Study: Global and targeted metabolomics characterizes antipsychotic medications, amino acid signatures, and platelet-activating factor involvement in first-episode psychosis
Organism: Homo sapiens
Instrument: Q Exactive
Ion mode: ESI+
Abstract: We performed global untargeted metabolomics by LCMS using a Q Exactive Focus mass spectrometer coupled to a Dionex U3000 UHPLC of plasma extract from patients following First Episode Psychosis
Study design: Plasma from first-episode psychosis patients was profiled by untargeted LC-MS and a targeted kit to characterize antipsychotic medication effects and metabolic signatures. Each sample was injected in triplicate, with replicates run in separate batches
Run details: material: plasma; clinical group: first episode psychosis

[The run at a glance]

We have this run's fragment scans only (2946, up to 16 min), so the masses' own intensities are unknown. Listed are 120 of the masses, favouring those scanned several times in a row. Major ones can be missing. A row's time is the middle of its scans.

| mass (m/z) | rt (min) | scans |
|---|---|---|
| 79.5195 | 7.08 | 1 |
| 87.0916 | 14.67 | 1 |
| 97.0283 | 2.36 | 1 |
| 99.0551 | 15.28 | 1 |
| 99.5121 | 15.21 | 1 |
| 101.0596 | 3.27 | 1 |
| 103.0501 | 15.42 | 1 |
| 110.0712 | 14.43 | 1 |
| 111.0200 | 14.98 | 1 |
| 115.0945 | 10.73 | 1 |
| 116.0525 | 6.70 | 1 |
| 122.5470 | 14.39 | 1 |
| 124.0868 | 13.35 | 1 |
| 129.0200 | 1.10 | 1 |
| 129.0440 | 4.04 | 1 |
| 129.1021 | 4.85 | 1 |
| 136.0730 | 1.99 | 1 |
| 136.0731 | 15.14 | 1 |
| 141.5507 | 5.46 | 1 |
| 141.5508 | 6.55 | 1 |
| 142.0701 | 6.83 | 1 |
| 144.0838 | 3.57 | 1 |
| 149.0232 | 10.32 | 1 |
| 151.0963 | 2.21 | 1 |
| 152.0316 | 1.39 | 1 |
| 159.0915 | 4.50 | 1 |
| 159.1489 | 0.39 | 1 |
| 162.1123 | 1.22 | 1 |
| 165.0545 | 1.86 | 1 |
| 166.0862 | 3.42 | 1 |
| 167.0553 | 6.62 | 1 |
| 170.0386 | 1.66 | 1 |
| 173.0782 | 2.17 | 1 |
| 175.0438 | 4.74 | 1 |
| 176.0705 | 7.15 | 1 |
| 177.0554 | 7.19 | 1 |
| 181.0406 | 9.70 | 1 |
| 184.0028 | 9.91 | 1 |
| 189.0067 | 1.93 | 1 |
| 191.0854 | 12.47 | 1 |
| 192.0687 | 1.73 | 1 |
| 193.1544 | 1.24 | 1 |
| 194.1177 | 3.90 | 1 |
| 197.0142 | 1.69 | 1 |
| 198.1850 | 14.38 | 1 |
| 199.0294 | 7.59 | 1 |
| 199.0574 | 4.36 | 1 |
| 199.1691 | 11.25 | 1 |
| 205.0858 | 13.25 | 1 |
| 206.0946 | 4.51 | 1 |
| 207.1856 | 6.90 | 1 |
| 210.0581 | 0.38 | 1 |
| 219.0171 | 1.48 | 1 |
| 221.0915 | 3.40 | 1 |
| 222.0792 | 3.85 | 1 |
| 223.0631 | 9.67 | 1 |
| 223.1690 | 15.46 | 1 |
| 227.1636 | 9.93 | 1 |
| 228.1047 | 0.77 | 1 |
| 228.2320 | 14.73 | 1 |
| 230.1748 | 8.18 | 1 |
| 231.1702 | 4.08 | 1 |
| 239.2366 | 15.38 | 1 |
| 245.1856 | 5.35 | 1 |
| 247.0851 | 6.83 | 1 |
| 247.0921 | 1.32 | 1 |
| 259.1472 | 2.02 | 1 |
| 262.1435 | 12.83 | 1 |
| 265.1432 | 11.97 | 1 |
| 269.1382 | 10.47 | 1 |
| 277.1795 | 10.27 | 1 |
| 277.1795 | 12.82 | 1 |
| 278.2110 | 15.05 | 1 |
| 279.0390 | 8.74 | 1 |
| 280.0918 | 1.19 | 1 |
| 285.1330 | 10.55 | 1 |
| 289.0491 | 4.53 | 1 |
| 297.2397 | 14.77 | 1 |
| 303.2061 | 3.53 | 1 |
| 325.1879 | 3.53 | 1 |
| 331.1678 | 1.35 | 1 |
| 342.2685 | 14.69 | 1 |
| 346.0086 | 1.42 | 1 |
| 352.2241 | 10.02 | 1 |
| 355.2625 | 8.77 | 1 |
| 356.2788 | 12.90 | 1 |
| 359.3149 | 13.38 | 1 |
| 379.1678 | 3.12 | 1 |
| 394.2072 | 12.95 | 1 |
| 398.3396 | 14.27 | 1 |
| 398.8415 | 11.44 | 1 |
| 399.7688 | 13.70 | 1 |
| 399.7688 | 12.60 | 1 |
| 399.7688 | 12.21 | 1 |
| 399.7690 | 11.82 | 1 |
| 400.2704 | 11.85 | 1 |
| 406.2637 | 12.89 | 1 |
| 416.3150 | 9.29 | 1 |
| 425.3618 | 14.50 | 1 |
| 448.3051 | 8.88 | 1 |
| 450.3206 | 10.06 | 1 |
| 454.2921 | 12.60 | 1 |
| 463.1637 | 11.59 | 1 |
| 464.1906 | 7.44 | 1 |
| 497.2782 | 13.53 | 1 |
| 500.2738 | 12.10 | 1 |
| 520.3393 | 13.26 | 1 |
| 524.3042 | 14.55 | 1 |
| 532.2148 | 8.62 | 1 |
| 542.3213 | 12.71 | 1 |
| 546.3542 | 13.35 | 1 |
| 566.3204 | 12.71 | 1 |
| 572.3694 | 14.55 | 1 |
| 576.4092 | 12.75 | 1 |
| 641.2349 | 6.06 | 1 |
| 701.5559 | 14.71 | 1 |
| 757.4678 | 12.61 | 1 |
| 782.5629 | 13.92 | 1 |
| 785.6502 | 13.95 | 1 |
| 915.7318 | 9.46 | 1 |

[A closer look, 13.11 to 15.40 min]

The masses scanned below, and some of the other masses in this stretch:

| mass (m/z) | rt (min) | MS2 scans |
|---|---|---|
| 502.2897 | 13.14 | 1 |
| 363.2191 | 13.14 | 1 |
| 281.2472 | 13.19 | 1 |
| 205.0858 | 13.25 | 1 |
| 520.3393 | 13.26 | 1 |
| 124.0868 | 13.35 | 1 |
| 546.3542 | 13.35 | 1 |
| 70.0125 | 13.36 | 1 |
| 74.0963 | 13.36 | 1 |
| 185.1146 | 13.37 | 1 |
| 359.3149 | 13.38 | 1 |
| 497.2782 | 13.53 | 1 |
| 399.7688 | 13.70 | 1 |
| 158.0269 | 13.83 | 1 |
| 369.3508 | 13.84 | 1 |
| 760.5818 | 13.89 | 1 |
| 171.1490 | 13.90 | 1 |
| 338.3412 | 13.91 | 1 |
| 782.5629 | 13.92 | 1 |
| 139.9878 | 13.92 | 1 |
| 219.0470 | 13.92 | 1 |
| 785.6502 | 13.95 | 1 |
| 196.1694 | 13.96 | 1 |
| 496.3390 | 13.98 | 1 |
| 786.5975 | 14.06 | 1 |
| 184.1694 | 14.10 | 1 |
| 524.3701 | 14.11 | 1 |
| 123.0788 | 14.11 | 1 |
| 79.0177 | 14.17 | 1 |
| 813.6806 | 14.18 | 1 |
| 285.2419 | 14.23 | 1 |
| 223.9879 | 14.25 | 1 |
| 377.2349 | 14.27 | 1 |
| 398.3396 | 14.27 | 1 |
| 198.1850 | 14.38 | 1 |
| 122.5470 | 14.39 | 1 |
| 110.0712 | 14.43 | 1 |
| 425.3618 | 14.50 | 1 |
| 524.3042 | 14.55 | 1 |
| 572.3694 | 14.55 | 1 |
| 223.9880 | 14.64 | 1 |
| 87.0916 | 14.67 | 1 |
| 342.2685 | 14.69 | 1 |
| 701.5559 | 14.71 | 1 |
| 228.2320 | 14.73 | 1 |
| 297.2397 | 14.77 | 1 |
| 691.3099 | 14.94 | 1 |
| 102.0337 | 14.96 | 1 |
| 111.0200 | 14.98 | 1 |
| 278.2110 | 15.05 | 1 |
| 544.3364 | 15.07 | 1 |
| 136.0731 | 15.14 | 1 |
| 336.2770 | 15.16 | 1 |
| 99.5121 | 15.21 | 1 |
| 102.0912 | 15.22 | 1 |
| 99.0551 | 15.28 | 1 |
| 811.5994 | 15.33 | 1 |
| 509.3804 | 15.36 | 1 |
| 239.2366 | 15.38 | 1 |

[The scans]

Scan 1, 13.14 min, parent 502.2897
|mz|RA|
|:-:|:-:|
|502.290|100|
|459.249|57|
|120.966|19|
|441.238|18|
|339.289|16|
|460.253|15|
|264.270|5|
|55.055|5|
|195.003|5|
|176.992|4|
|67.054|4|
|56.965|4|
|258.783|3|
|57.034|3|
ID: Ion C23H46NNaO7P+, likely [M+Na]+ of C23H46NO7P; structure open. Likely class: Glycerophospholipids.
Peak formulas, by exact mass:
- 55.055 C4H7+
- 57.034 C3H5O+
- 67.054 C5H7+
- 176.992 C3H7NaO5P+
- 195.003 C3H9NaO6P+
- 339.289 C21H39O3+ (loss of C2H7NNaO4P)
- 441.238 C21H39NaO6P+ (loss of C2H7NO)
- 459.249 C21H41NaO7P+ (loss of C2H5N)
- 502.290 C23H46NNaO7P+ (precursor)

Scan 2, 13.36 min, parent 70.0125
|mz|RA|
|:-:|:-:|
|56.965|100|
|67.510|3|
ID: Reads as inorganic or metal-containing ion.

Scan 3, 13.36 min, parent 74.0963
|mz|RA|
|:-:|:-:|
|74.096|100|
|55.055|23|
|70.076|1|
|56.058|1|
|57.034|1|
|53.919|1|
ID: Tentative composition C4H12N+.

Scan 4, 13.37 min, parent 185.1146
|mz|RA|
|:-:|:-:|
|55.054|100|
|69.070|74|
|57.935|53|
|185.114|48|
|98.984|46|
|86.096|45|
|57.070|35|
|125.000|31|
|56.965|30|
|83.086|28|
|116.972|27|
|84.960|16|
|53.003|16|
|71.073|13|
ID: Small ions: 57.070 C4H9+.

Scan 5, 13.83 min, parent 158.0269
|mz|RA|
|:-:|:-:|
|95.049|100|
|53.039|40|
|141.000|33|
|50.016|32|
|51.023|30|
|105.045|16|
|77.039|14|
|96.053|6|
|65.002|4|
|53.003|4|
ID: Putatively Benzenesulfonamide (C6H7NO2S, [M+H]+): NS(=O)(=O)c1ccccc1.
Peak formulas, by exact mass:
- 50.016 C4H2+•
- 51.023 C4H3+ (loss of C2H5NO2S)
- 53.039 C4H5+ (loss of C2H3NO2S)
- 65.002 C4HO+ (loss of C2H7NOS)
- 77.039 C6H5+ phenyl
- 95.049 C6H7O+ (loss of HNOS)

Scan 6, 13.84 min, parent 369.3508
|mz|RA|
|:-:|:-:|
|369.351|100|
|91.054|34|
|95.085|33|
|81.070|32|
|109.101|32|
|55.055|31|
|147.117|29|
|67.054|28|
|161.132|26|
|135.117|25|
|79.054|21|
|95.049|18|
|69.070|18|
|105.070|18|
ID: Ion formula C27H45+; adduct and structure open.
Peak formulas, by exact mass:
- 55.055 C4H7+
- 67.054 C5H7+
- 69.070 C5H9+
- 79.054 C6H7+
- 81.070 C6H9+
- 91.054 C7H7+
- 95.085 C7H11+
- 105.070 C8H9+
- 109.101 C8H13+
- 135.117 C10H15+
- 147.117 C11H15+
- 161.132 C12H17+
- 369.351 C27H45+ (precursor)

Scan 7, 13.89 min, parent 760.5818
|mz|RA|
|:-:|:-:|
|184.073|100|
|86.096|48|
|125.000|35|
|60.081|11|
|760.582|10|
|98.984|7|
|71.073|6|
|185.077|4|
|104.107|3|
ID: Level 3: PC 34:1 | C42H82NO8P | [M+H]+. Only the total of carbons and double bonds is known.
Peak formulas, by exact mass:
- 60.081 C3H10N+
- 86.096 C5H12N+
- 98.984 H4O4P+
- 125.000 C2H6O4P+
- 184.073 C5H15NO4P+
- 760.582 C42H83NO8P+ (precursor)

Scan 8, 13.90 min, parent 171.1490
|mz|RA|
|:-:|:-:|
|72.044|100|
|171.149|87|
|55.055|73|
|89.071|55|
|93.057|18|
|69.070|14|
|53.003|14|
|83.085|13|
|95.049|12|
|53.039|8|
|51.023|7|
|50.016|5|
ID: Ion formula C9H19N2O+; adduct and structure open. May be an in-source fragment.
Peak formulas, by exact mass:
- 51.023 C4H3+
- 53.003 C3HO+
- 53.039 C4H5+ (loss of C5H14N2O)
- 55.055 C4H7+ (loss of C5H12N2O)
- 69.070 C5H9+ (loss of C4H10N2O)
- 72.044 C3H6NO+ (loss of C6H13N)
- 83.085 C6H11+ (loss of C3H8N2O)
- 89.071 C3H9N2O+ (loss of C6H10)
- 93.057 C6H7N+•
- 171.149 C9H19N2O+ (precursor)

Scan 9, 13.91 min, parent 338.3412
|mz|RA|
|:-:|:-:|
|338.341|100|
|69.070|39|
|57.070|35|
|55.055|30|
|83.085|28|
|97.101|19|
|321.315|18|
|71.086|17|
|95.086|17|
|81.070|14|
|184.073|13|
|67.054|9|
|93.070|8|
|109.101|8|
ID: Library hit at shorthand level: FA 22:1 amide | C22H43NO | [M+H]+.
Peak formulas, by exact mass:
- 55.055 C4H7+
- 57.070 C4H9+
- 67.054 C5H7+
- 69.070 C5H9+
- 71.086 C5H11+
- 81.070 C6H9+
- 83.085 C6H11+
- 93.070 C7H9+
- 95.086 C7H11+
- 97.101 C7H13+
- 109.101 C8H13+
- 321.315 C22H41O+ (loss of NH3)
- 338.341 C22H44NO+ (precursor)

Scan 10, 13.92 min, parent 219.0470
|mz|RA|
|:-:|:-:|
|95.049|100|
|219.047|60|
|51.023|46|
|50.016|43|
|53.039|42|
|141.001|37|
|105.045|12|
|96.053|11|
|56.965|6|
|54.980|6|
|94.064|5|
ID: Best structure, with high confidence: Diphenylsulfone, O=S(=O)(c1ccccc1)c1ccccc1 (C12H10O2S, [M+H]+). Likely class: Benzene and substituted derivatives.
Peak formulas, by exact mass:
- 50.016 C4H2+•
- 51.023 C4H3+ (loss of C8H8O2S)
- 53.039 C4H5+ (loss of C8H6O2S)
- 95.049 C6H7O+ (loss of C6H4OS)
- 141.001 C6H5O2S+ from *S(=O)(=O)c1ccccc1
- 219.047 C12H11O2S+ (precursor)
Structure candidates for C12H10O2S [M+H]+, most likely first:
- Diphenylsulfone, O=S(=O)(c1ccccc1)c1ccccc1, p=0.93
- not listed, p=0.07

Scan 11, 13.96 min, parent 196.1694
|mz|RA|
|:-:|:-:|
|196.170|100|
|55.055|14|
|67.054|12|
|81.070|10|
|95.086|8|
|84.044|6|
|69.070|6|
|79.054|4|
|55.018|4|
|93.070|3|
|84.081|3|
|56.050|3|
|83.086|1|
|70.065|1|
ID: Ion C12H22NO+, likely [M+H]+ of C12H21NO; structure open.
Peak formulas, by exact mass:
- 55.018 C3H3O+ (loss of C9H19N)
- 55.055 C4H7+ (loss of C8H15NO)
- 56.050 C3H6N+ (loss of C9H16O)
- 67.054 C5H7+ (loss of C7H15NO)
- 69.070 C5H9+ (loss of C7H13NO)
- 70.065 C4H8N+ (loss of C8H14O)
- 79.054 C6H7+ (loss of C6H15NO)
- 81.070 C6H9+ (loss of C6H13NO)
- 83.086 C6H11+ (loss of C6H11NO)
- 84.044 C4H6NO+ (loss of C8H16)
- 84.081 C5H10N+ (loss of C7H12O)
- 93.070 C7H9+ (loss of C5H13NO)
- 95.086 C7H11+ (loss of C5H11NO)
- 196.170 C12H22NO+ (precursor)
Structure candidates for C12H21NO [M+H]+, most likely first:
- 5-[(E)-oct-1-enyl]pyrrolidin-2-one, CCCCCCC=CC1CCC(=O)N1, p=0.17
- not listed, p=0.83

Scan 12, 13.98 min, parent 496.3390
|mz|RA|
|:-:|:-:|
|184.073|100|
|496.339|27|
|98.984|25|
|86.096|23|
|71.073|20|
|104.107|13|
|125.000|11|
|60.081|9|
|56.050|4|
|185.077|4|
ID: lysophosphatidylcholine; LPC 16:0; C24H50NO7P; [M+H]+.
Peak formulas, by exact mass:
- 56.050 C3H6N+
- 60.081 C3H10N+
- 86.096 C5H12N+
- 98.984 H4O4P+
- 104.107 C5H14NO+
- 125.000 C2H6O4P+
- 184.073 C5H15NO4P+
- 496.339 C24H51NO7P+ (precursor)

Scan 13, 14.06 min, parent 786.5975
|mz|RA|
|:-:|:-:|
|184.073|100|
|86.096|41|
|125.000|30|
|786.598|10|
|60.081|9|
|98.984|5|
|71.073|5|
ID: [M+H]+ of PC 36:2, C44H84NO8P (rule-based lipid annotation). Only the total of carbons and double bonds is known.
Peak formulas, by exact mass:
- 60.081 C3H10N+
- 86.096 C5H12N+
- 98.984 H4O4P+
- 125.000 C2H6O4P+
- 184.073 C5H15NO4P+
- 786.598 C44H85NO8P+ (precursor)

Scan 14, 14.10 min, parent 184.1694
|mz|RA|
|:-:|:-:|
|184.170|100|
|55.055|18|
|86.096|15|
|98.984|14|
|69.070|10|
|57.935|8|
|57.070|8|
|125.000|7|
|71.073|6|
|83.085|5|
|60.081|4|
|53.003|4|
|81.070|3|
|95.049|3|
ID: Ion formula C11H22NO+; adduct and structure open.
Peak formulas, by exact mass:
- 53.003 C3HO+
- 55.055 C4H7+ (loss of C7H15NO)
- 57.070 C4H9+ (loss of C7H13NO)
- 60.081 C3H10N+ (loss of C8H12O)
- 69.070 C5H9+ (loss of C6H13NO)
- 81.070 C6H9+ (loss of C5H13NO)
- 83.085 C6H11+ (loss of C5H11NO)
- 86.096 C5H12N+ (loss of C6H10O)
- 95.049 C6H7O+
- 184.170 C11H22NO+ (precursor)

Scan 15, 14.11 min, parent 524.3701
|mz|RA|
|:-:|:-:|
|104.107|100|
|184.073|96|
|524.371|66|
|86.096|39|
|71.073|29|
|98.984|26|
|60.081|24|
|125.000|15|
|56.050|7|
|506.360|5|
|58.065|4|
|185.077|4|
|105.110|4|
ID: Fragments are those of a lysophosphatidylcholine. Mass fits LPC 18:0, C26H54NO7P, as [M+H]+.
Peak formulas, by exact mass:
- 56.050 C3H6N+
- 58.065 C3H8N+
- 60.081 C3H10N+
- 86.096 C5H12N+
- 98.984 H4O4P+
- 104.107 C5H14NO+
- 125.000 C2H6O4P+
- 184.073 C5H15NO4P+
- 506.360 C26H53NO6P+ (loss of H2O)
- 524.371 C26H55NO7P+ (precursor)

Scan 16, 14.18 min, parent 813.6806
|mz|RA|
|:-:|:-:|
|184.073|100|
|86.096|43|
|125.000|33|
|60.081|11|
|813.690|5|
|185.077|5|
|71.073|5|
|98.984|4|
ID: [M+H]+ of SM 42:2;O2, C47H93N2O6P (rule-based lipid annotation).
Peak formulas, by exact mass:
- 60.081 C3H10N+
- 86.096 C5H12N+
- 98.984 H4O4P+
- 125.000 C2H6O4P+
- 184.073 C5H15NO4P+
- 813.690 C47H94N2O6P+ (precursor)

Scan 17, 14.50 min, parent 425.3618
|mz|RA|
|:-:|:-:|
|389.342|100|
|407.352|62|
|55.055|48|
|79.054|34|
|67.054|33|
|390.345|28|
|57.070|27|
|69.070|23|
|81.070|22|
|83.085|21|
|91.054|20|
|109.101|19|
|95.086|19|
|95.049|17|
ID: Ion C26H49O4+, likely [M+H]+ of C26H48O4; structure open.
Peak formulas, by exact mass:
- 55.055 C4H7+
- 57.070 C4H9+
- 67.054 C5H7+
- 69.070 C5H9+
- 79.054 C6H7+
- 81.070 C6H9+
- 83.085 C6H11+
- 91.054 C7H7+
- 95.049 C6H7O+
- 95.086 C7H11+
- 109.101 C8H13+
- 389.342 C26H45O2+ (loss of 2 H2O)
- 407.352 C26H47O3+ (loss of H2O)

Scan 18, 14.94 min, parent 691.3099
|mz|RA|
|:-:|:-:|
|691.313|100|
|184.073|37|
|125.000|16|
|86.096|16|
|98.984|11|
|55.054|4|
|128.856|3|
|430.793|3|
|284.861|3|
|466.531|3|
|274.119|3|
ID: Small ions: 86.096 C5H12N+, 55.054 C4H7+.

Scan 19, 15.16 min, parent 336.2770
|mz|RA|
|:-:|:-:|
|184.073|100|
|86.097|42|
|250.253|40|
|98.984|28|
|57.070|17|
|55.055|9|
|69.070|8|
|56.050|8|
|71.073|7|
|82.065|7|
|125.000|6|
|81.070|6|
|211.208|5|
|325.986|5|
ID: Small ions: 86.097 C5H12N+, 82.065 C5H8N+, 81.070 C6H9+, 69.070 C5H9+, 57.070 C4H9+, 56.050 C3H6N+, 55.055 C4H7+.

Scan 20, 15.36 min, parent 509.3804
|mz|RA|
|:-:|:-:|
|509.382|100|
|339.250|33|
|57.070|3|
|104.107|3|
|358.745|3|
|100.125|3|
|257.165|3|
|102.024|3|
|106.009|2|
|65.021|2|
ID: Small ions: 104.107 C5H14NO+, 57.070 C4H9+.

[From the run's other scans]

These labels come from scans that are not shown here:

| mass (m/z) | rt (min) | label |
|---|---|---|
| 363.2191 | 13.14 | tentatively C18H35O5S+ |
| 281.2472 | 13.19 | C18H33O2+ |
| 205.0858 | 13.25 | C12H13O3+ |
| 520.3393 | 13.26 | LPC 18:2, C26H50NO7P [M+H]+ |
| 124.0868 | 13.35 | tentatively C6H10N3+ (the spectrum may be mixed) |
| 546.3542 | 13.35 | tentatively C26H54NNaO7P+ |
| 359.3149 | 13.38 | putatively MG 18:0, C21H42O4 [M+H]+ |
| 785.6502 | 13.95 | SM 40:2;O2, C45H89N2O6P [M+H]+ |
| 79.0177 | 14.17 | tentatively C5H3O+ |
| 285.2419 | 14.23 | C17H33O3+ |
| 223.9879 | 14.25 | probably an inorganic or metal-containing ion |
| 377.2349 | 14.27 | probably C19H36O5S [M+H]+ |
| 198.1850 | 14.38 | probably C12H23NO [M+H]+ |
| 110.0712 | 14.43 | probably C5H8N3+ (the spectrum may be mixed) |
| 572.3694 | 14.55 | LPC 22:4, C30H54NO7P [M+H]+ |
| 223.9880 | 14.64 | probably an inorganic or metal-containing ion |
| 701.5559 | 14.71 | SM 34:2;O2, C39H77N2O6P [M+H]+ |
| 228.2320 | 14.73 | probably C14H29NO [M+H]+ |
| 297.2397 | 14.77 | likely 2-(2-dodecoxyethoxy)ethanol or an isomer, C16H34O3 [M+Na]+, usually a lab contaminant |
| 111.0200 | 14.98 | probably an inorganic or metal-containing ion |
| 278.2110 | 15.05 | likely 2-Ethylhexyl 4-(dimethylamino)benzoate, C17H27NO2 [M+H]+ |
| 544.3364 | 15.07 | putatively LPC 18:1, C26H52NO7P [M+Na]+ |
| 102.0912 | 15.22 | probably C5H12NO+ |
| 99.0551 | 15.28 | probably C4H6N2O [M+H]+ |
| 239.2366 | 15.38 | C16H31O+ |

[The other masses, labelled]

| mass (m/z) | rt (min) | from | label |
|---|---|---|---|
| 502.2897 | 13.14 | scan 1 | probably C23H46NO7P [M+Na]+ |
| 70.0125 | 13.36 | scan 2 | probably an inorganic or metal-containing ion |
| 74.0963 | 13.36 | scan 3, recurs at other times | tentatively C4H12N+ (perhaps background, or a peak's tail) |
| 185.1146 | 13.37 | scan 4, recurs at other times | not assigned (perhaps background, or a peak's tail) |
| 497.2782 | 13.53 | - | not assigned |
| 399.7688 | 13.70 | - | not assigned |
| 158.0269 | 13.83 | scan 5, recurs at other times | putatively Benzenesulfonamide, C6H7NO2S [M+H]+ (perhaps background, or a peak's tail) |
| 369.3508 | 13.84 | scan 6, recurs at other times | C27H45+ (perhaps background, or a peak's tail) |
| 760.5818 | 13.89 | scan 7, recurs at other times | PC 34:1, C42H82NO8P [M+H]+ (perhaps background, or a peak's tail) |
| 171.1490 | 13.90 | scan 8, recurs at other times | C9H19N2O+ (perhaps background, or a peak's tail) |
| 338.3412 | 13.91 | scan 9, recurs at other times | putatively FA 22:1 amide, C22H43NO [M+H]+, usually a lab contaminant (perhaps background, or a peak's tail) |
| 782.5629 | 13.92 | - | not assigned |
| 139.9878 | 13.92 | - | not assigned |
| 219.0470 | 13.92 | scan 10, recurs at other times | Diphenylsulfone, C12H10O2S [M+H]+, usually a lab contaminant (perhaps background, or a peak's tail) |
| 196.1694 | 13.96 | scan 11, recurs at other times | probably C12H21NO [M+H]+ (perhaps background, or a peak's tail) |
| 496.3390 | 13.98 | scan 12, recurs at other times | LPC 16:0, C24H50NO7P [M+H]+ (perhaps background, or a peak's tail) |
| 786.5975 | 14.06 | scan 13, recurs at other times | PC 36:2, C44H84NO8P [M+H]+ (perhaps background, or a peak's tail) |
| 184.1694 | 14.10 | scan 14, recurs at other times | C11H22NO+ (perhaps background, or a peak's tail) |
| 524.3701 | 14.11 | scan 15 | LPC 18:0, C26H54NO7P [M+H]+ |
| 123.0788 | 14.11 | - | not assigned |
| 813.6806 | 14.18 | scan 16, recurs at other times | SM 42:2;O2, C47H93N2O6P [M+H]+ (perhaps background, or a peak's tail) |
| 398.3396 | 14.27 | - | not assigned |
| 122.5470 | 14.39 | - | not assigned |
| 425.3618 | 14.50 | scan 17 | probably C26H48O4 [M+H]+ |
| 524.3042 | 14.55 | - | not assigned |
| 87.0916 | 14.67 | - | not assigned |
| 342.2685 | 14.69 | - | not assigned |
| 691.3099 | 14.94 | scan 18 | not assigned |
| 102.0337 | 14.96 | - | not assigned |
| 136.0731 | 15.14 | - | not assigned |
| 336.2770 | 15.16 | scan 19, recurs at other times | not assigned (perhaps background, or a peak's tail) |
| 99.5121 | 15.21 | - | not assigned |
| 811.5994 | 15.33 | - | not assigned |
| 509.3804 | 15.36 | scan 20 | not assigned |